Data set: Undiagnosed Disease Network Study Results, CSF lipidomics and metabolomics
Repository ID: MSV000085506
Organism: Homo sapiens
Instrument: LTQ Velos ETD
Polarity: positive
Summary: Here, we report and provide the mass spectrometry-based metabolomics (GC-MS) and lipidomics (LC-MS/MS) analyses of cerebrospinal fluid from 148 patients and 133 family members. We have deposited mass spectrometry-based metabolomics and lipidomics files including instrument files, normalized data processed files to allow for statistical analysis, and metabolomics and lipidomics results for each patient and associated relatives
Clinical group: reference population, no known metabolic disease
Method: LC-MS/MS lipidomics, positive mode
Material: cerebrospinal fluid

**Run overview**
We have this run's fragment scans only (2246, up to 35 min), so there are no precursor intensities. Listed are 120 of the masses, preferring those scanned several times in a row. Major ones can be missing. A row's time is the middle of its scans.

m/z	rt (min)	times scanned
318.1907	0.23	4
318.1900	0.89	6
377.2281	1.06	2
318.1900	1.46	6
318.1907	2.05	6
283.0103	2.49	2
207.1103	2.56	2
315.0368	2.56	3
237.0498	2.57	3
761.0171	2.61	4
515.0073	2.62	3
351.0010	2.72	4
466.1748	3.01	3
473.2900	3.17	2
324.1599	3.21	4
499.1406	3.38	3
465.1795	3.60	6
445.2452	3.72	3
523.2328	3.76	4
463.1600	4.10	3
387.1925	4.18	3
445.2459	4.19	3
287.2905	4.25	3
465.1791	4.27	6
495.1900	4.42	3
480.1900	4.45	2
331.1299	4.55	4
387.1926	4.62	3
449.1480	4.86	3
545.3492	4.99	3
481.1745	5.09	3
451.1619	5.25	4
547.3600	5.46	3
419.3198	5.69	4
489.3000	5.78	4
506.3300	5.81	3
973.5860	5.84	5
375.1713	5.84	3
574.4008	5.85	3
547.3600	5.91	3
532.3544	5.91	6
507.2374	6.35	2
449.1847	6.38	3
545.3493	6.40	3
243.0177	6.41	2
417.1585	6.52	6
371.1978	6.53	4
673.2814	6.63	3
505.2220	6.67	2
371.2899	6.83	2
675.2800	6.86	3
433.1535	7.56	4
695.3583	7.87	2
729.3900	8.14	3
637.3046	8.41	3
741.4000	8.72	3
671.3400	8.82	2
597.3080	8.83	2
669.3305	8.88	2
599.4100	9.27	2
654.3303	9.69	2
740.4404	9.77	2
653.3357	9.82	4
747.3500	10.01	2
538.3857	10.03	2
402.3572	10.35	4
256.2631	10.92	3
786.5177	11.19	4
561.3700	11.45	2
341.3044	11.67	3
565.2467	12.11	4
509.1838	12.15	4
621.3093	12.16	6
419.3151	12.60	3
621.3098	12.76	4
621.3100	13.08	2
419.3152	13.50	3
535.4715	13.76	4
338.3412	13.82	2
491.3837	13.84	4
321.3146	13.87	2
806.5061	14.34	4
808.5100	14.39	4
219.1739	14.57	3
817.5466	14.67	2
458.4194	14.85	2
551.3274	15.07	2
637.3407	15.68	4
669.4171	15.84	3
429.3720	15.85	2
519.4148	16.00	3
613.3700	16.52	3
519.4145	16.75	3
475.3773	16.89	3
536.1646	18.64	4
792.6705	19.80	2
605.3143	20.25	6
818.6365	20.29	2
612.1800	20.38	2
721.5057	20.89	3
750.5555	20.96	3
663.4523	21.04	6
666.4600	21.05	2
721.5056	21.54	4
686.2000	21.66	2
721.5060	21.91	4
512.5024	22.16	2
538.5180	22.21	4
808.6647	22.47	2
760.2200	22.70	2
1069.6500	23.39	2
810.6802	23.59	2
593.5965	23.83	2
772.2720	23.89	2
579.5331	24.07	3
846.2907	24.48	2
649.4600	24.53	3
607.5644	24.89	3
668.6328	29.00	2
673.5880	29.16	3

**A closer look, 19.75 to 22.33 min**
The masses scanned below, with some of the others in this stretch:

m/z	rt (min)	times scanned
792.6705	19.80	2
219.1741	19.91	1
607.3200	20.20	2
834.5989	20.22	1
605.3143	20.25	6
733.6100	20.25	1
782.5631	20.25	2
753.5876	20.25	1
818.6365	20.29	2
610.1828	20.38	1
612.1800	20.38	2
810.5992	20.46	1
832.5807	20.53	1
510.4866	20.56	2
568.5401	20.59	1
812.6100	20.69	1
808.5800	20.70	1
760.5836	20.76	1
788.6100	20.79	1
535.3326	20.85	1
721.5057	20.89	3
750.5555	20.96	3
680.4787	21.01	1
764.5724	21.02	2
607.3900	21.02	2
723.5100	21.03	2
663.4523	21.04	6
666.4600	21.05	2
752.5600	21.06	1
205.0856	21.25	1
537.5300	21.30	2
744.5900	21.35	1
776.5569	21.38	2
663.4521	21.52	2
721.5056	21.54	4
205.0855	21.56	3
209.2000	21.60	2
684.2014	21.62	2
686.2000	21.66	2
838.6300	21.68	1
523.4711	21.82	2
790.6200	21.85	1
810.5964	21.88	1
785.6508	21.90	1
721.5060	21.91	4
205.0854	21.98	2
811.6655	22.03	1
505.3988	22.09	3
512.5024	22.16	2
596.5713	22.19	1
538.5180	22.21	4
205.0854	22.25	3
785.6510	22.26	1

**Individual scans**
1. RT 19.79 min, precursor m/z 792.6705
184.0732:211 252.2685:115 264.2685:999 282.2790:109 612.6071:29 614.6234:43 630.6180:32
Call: Likely formula C48H91NO8 ([M+H-H2O]+, ion C48H90NO7+). Estimated probability 0.98.
Annotated peaks:
  252.2685: C17H34N+
  264.2685: C18H34N+
  282.2790: C18H36NO+
  614.6234: C42H80NO+

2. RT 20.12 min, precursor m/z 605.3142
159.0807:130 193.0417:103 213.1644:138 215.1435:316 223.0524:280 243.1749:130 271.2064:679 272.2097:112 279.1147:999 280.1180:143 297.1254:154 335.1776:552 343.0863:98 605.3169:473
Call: C33H50O6P2, [M+H]+: Bis (2,4-di-tert-butylphenyl) pentaerythritol diphosphite or an isomer (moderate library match). CC(C)(C)c1ccc(OP2OCC3(CO2)COP(Oc2ccc(C(C)(C)C)cc2C(C)(C)C)OC3)c(C(C)(C)C)c1.
Annotated peaks:
  159.0807: C11H11O+
  213.1644: C16H21+
  215.1435: C15H19O+
  223.0524: C11H12O3P+
  243.1749: C17H23O+
  271.2064: C19H27O+
  605.3169: C33H51O6P2+ precursor

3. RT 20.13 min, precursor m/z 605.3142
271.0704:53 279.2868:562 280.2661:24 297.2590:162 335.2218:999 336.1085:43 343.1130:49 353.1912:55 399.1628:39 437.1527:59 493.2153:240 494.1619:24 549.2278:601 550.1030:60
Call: The ion is C33H51O6P2+. A better scan would help confirm this. Much of the strong signal is not assigned to this ion.

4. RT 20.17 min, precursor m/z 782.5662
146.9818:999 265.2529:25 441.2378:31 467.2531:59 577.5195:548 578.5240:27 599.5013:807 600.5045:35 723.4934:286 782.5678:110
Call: Lipid PC 34:1 (C42H82NO8P, [M+Na]+); chains and positions are not fixed. Estimated probability 0.97.
Annotated peaks:
  146.9818: C2H5NaO4P+
  467.2531: C23H41NaO6P+
  723.4934: C39H73NaO8P+ loss of C3H9N
  782.5678: C42H82NNaO8P+ precursor

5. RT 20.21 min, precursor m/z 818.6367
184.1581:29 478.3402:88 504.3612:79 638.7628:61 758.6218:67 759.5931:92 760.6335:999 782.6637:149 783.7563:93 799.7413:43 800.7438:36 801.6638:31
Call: Tentative composition C45H88NO11+. Estimated probability 0.58.
Annotated peaks:
  478.3402: C24H48NO8+
  759.5931: C43H83O10+ loss of C2H5NO
  760.6335: C43H86NO9+ loss of C2H2O2

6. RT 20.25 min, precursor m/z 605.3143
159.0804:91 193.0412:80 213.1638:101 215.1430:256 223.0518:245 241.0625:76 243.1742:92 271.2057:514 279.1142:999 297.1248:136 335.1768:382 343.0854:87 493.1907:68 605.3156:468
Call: Bis (2,4-di-tert-butylphenyl) pentaerythritol diphosphite, C33H50O6P2, [M+H]+, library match (level 2). SMILES CC(C)(C)c1ccc(OP2OCC3(CO2)COP(Oc2ccc(C(C)(C)C)cc2C(C)(C)C)OC3)c(C(C)(C)C)c1.
Annotated peaks:
  159.0804: C11H11O+
  213.1638: C16H21+
  215.1430: C15H19O+
  223.0518: C11H12O3P+
  243.1742: C17H23O+
  271.2057: C19H27O+
  605.3156: C33H51O6P2+ precursor

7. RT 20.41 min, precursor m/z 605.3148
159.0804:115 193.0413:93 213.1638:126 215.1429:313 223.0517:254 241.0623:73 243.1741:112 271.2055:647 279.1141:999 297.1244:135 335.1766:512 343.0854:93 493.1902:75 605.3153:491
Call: Bis (2,4-di-tert-butylphenyl) pentaerythritol diphosphite, C33H50O6P2, [M+H]+, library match (level 2). SMILES CC(C)(C)c1ccc(OP2OCC3(CO2)COP(Oc2ccc(C(C)(C)C)cc2C(C)(C)C)OC3)c(C(C)(C)C)c1.
Annotated peaks:
  159.0804: C11H11O+
  213.1638: C16H21+
  215.1429: C15H19O+
  243.1741: C17H23O+
  271.2055: C19H27O+
  605.3153: C33H51O6P2+ precursor

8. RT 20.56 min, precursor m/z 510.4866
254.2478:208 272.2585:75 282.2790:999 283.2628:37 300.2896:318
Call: Likely formula C32H63NO3 ([M+H]+, ion C32H64NO3+). Estimated probability 0.98. Class: Fatty Acyls.
Annotated peaks:
  254.2478: C16H32NO+
  272.2585: C16H34NO2+
  282.2790: C18H36NO+
  300.2896: C18H38NO2+
Chance of each structure for C32H63NO3 [M+H]+:
  2-(hexadecanoylamino)ethyl tetradecanoate, CCCCCCCCCCCCCCCC(=O)NCCOC(=O)CCCCCCCCCCCCC (0.24)
  N-(2-hydroxyethyl)-N-tetradecanoylhexadecanamide, CCCCCCCCCCCCCCCC(=O)N(CCO)C(=O)CCCCCCCCCCCCC (0.06)
  CCCCCCCCCCCCCCCC(=O)OCCNC(=O)CCCCCCCCCCCCC (in silico) (0.03)
  not listed (0.67)

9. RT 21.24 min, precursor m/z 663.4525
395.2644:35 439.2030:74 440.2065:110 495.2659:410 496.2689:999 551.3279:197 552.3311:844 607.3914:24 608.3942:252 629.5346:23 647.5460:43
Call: Likely Tris(2,4-di-tert-butylphenyl)phosphate, CC(C)(C)c1ccc(OP(=O)(Oc2ccc(C(C)(C)C)cc2C(C)(C)C)Oc2ccc(C(C)(C)C)cc2C(C)(C)C)c(C(C)(C)C)c1 (C42H63O4P, [M+H]+).

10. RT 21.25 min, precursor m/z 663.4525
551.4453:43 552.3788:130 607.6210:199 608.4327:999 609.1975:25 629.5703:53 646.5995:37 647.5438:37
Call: Likely Tris(2,4-di-tert-butylphenyl)phosphate, CC(C)(C)c1ccc(OP(=O)(Oc2ccc(C(C)(C)C)cc2C(C)(C)C)Oc2ccc(C(C)(C)C)cc2C(C)(C)C)c(C(C)(C)C)c1 (C42H63O4P, [M+H]+). A better scan would help confirm this. Estimated probability 0.77.
Chance of each structure for C42H63O4P [M+H]+:
  Tris(2,4-di-tert-butylphenyl)phosphate, CC(C)(C)c1ccc(OP(=O)(Oc2ccc(C(C)(C)C)cc2C(C)(C)C)Oc2ccc(C(C)(C)C)cc2C(C)(C)C)c(C(C)(C)C)c1 (0.77)
  not listed (0.23)

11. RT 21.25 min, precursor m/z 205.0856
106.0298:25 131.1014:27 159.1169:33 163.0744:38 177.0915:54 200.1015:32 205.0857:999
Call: Tentative composition C12H13O3+.

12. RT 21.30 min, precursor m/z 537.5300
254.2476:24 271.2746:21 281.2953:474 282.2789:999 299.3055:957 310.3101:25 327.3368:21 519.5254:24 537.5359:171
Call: [M+H]+ of C34H68N2O2; a weak lead is N-[2-(hexadecanoylamino)ethyl]hexadecanamide, CCCCCCCCCCCCCCCC(=O)NCCNC(=O)CCCCCCCCCCCCCCC or something close to it. Estimated probability 0.56.
Annotated peaks:
  281.2953: C18H37N2+
  282.2789: C18H36NO+
  299.3055: C18H39N2O+
  537.5359: C34H69N2O2+ precursor

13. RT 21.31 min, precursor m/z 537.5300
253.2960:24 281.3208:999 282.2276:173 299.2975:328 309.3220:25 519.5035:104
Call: Tentative composition C34H69N2O2+. Estimated probability 0.80.
Annotated peaks:
  281.3208: C20H41+

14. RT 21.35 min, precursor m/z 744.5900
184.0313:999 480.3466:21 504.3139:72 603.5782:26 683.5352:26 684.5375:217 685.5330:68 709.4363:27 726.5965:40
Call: Tentative composition C42H83NO7P+. Estimated probability 0.54.
Annotated peaks:
  684.5375: C39H75NO6P+ loss of C3H8O

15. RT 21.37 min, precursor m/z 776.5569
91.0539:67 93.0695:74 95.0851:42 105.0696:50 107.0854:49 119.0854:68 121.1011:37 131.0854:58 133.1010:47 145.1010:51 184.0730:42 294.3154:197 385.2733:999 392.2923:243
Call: The ion is C45H79NO7P+. Estimated probability 1.00.
Annotated peaks:
  91.0539: C7H7+
  93.0695: C7H9+
  95.0851: C7H11+
  105.0696: C8H9+
  107.0854: C8H11+
  119.0854: C9H11+
  131.0854: C10H11+
  133.1010: C10H13+
  145.1010: C11H13+
  184.0730: C5H15NO4P+
  294.3154: C20H40N+

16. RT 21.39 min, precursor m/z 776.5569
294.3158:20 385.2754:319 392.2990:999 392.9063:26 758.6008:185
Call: The ion is C45H79NO7P+.

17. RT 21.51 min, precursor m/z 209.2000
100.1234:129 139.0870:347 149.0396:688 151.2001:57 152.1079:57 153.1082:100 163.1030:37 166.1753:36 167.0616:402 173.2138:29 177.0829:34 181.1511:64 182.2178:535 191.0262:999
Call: Tentative composition C13H25N2+. A better scan would help confirm this. Much of the strong signal is not assigned to this ion.

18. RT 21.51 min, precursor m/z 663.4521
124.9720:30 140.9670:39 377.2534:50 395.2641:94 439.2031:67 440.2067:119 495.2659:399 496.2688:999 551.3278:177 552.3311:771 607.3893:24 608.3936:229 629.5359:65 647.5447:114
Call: Tentatively Tris(2,4-di-tert-butylphenyl)phosphate, CC(C)(C)c1ccc(OP(=O)(Oc2ccc(C(C)(C)C)cc2C(C)(C)C)Oc2ccc(C(C)(C)C)cc2C(C)(C)C)c(C(C)(C)C)c1 (C42H63O4P, [M+H]+).

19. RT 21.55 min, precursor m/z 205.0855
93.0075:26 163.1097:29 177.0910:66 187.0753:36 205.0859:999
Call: Likely formula C12H12O3 ([M+H]+, ion C12H13O3+). Estimated probability 0.78.
Annotated peaks:
  177.0910: C11H13O2+ loss of CO
  187.0753: C12H11O2+ loss of H2O
  205.0859: C12H13O3+ precursor
Chance of each structure for C12H12O3 [M+H]+:
  3-prop-1-enyl-3,4-dihydro-1H-isochromene-5,8-dione, CC=CC1CC2=C(CO1)C(=O)C=CC2=O (0.15)
  1,3,5,6-tetramethyl-2-benzofuran-4,7-dione, CC1=C(C)C(=O)c2c(C)oc(C)c2C1=O (0.05)
  5-hydroxy-2,2-dimethylchromene-6-carbaldehyde, CC1(C)C=Cc2c(ccc(C=O)c2O)O1 (0.05)
  not listed (0.75)

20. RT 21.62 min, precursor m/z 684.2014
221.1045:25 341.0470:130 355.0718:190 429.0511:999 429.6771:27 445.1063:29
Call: Likely siloxane background ion. A better scan would help confirm this. Estimated probability 0.93.

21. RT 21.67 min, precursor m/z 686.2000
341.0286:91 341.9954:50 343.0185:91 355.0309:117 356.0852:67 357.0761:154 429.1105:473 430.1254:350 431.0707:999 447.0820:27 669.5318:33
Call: Likely siloxane background ion. A better scan would help confirm this. Estimated probability 0.93.

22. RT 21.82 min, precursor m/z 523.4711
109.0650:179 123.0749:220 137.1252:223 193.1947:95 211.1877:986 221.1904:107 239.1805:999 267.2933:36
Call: The ion is C33H63O4+. A better scan would help confirm this.

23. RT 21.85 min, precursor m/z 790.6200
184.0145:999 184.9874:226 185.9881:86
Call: Tentative composition C47H84NO8+.

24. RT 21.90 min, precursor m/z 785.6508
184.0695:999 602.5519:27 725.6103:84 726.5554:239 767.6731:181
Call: The ion is C45H90N2O6P+.

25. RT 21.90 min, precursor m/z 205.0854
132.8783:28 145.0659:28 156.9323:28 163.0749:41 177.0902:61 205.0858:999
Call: The ion is C12H13O3+. Estimated probability 0.94.
Annotated peaks:
  145.0659: C10H9O+ loss of C2H4O2
  163.0749: C10H11O2+ loss of C2H2O
  177.0902: C11H13O2+ loss of CO
  205.0858: C12H13O3+ precursor
Chance of each structure for C12H14O4 [M+H-H2O]+:
  7,8-dihydroxy-3,5,7-trimethyl-8H-isochromen-6-one, CC1=CC2=C(C)C(=O)C(C)(O)C(O)C2=CO1 (0.15)
  not listed (0.85)

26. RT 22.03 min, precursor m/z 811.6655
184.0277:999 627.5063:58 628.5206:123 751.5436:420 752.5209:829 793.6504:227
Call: Tentative composition C47H92N2O6P+. A better scan would help confirm this.

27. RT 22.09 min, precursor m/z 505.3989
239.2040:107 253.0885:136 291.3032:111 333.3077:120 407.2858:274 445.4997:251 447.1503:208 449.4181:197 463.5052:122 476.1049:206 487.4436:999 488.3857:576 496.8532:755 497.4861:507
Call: Tentative composition C30H53N2O4+. A better scan would help confirm this. Much of the strong signal is not assigned to this ion.

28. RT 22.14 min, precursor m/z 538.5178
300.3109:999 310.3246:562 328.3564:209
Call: Tentative composition C34H68NO3+. A better scan would help confirm this. Much of the strong signal is not assigned to this ion.

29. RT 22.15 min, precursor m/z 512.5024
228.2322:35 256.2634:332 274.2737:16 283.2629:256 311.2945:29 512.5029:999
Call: The ion is C32H66NO3+. Estimated probability 0.99.
Annotated peaks:
  228.2322: C14H30NO+
  256.2634: C16H34NO+
  274.2737: C16H36NO2+
  283.2629: C18H35O2+
  311.2945: C20H39O2+
  512.5029: C32H66NO3+ precursor

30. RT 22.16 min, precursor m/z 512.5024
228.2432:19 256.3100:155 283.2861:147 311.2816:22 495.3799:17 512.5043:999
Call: The ion is C32H66NO3+. A better scan would help confirm this.

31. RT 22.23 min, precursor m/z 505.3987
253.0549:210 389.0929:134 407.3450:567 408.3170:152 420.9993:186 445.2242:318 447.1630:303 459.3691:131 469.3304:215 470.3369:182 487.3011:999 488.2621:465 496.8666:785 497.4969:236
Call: Tentative composition C30H53N2O4+. A better scan would help confirm this. Much of the strong signal is not assigned to this ion.

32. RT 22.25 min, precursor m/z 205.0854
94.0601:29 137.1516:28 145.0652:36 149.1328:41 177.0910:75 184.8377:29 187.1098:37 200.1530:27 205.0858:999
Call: Tentative composition C12H13O3+. A better scan would help confirm this.

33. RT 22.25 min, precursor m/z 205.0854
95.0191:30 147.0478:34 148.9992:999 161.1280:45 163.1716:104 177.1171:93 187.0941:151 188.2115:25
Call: Tentative composition C12H13O3+. A better scan would help confirm this. Much of the strong signal is not assigned to this ion.

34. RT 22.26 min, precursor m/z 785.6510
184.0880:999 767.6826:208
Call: Tentatively the lipid SM 40:2;O2 (C45H89N2O6P, [M+H]+). A better scan would help confirm this. Estimated probability 0.65.

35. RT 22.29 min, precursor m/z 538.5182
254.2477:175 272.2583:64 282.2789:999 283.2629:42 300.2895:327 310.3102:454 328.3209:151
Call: Likely formula C34H67NO3 ([M+H]+, ion C34H68NO3+). Estimated probability 0.98. Class: Fatty Acyls.
Annotated peaks:
  254.2477: C16H32NO+
  272.2583: C16H34NO2+
  282.2789: C18H36NO+
  283.2629: C18H35O2+
  300.2895: C18H38NO2+
  310.3102: C20H40NO+
  328.3209: C20H42NO2+
Chance of each structure for C34H67NO3 [M+H]+:
  2-(hexadecanoylamino)ethyl hexadecanoate, CCCCCCCCCCCCCCCC(=O)NCCOC(=O)CCCCCCCCCCCCCCC (0.25)
  N-hexadecanoyl-N-(2-hydroxyethyl)hexadecanamide, CCCCCCCCCCCCCCCC(=O)N(CCO)C(=O)CCCCCCCCCCCCCCC (0.06)
  not listed (0.69)

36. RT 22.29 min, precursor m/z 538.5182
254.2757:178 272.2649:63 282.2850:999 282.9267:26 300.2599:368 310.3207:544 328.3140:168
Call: The ion is C34H68NO3+. A better scan would help confirm this. Much of the strong signal is not assigned to this ion.

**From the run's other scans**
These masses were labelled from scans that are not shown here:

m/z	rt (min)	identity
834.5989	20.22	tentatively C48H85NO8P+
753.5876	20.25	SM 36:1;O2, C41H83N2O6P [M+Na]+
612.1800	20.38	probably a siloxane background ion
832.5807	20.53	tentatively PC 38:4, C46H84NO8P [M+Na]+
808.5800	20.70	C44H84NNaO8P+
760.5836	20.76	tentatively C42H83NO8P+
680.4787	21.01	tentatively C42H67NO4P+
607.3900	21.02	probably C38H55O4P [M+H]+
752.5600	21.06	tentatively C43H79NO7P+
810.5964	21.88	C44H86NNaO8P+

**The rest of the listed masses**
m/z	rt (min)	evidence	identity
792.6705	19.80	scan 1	probably C48H91NO8 [M+H-H2O]+
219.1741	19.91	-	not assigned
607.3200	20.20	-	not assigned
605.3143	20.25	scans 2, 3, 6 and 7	putatively Bis (2,4-di-tert-butylphenyl) pentaerythritol diphosphite, C33H50O6P2 [M+H]+, usually a lab contaminant
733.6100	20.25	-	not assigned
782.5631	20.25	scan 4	PC 34:1, C42H82NO8P [M+Na]+
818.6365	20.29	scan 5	tentatively C45H88NO11+
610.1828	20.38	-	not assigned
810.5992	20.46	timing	probably [M+H]+ of the molecule that gives 832.5807 (tentatively PC 38:4)
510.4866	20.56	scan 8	probably C32H63NO3 [M+H]+
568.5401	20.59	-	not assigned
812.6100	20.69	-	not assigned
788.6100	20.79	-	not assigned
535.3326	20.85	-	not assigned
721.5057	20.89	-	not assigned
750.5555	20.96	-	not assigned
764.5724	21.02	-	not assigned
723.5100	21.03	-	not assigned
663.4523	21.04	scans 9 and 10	likely Tris(2,4-di-tert-butylphenyl)phosphate, C42H63O4P [M+H]+, usually a lab contaminant
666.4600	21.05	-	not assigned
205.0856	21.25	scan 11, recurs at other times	tentatively C12H13O3+ (perhaps background, or a peak's tail)
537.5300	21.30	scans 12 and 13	tentatively N-[2-(hexadecanoylamino)ethyl]hexadecanamide or an isomer, C34H68N2O2 [M+H]+, usually a lab contaminant
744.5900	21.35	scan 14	tentatively C42H83NO7P+
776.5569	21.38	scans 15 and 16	C45H79NO7P+
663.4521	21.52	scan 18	tentatively Tris(2,4-di-tert-butylphenyl)phosphate, C42H63O4P [M+H]+, usually a lab contaminant
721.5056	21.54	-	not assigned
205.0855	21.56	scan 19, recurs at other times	probably C12H12O3 [M+H]+ (perhaps background, or a peak's tail)
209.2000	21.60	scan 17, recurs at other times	tentatively C13H25N2+ (the spectrum may be mixed) (perhaps background, or a peak's tail)
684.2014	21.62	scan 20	probably a siloxane background ion
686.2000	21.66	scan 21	probably a siloxane background ion
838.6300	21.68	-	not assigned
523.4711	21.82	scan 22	probably C33H63O4+
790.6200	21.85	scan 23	tentatively C47H84NO8+
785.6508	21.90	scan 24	probably C45H90N2O6P+
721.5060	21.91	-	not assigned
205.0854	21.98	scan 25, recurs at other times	C12H13O3+ (perhaps background, or a peak's tail)
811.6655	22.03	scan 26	tentatively C47H92N2O6P+
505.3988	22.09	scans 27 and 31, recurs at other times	tentatively C30H53N2O4+ (the spectrum may be mixed) (perhaps background, or a peak's tail)
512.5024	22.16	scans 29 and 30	C32H66NO3+
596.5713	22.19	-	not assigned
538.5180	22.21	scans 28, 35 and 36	probably C34H67NO3 [M+H]+
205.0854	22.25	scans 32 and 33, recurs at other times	tentatively C12H13O3+ (perhaps background, or a peak's tail)
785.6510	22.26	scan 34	tentatively SM 40:2;O2, C45H89N2O6P [M+H]+

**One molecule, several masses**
- At 20.53 min, 2 masses probably come from one molecule, tentatively PC 38:4 (C46H84NO8P): 832.5807 [M+Na]+ and 810.5992 [M+H]+.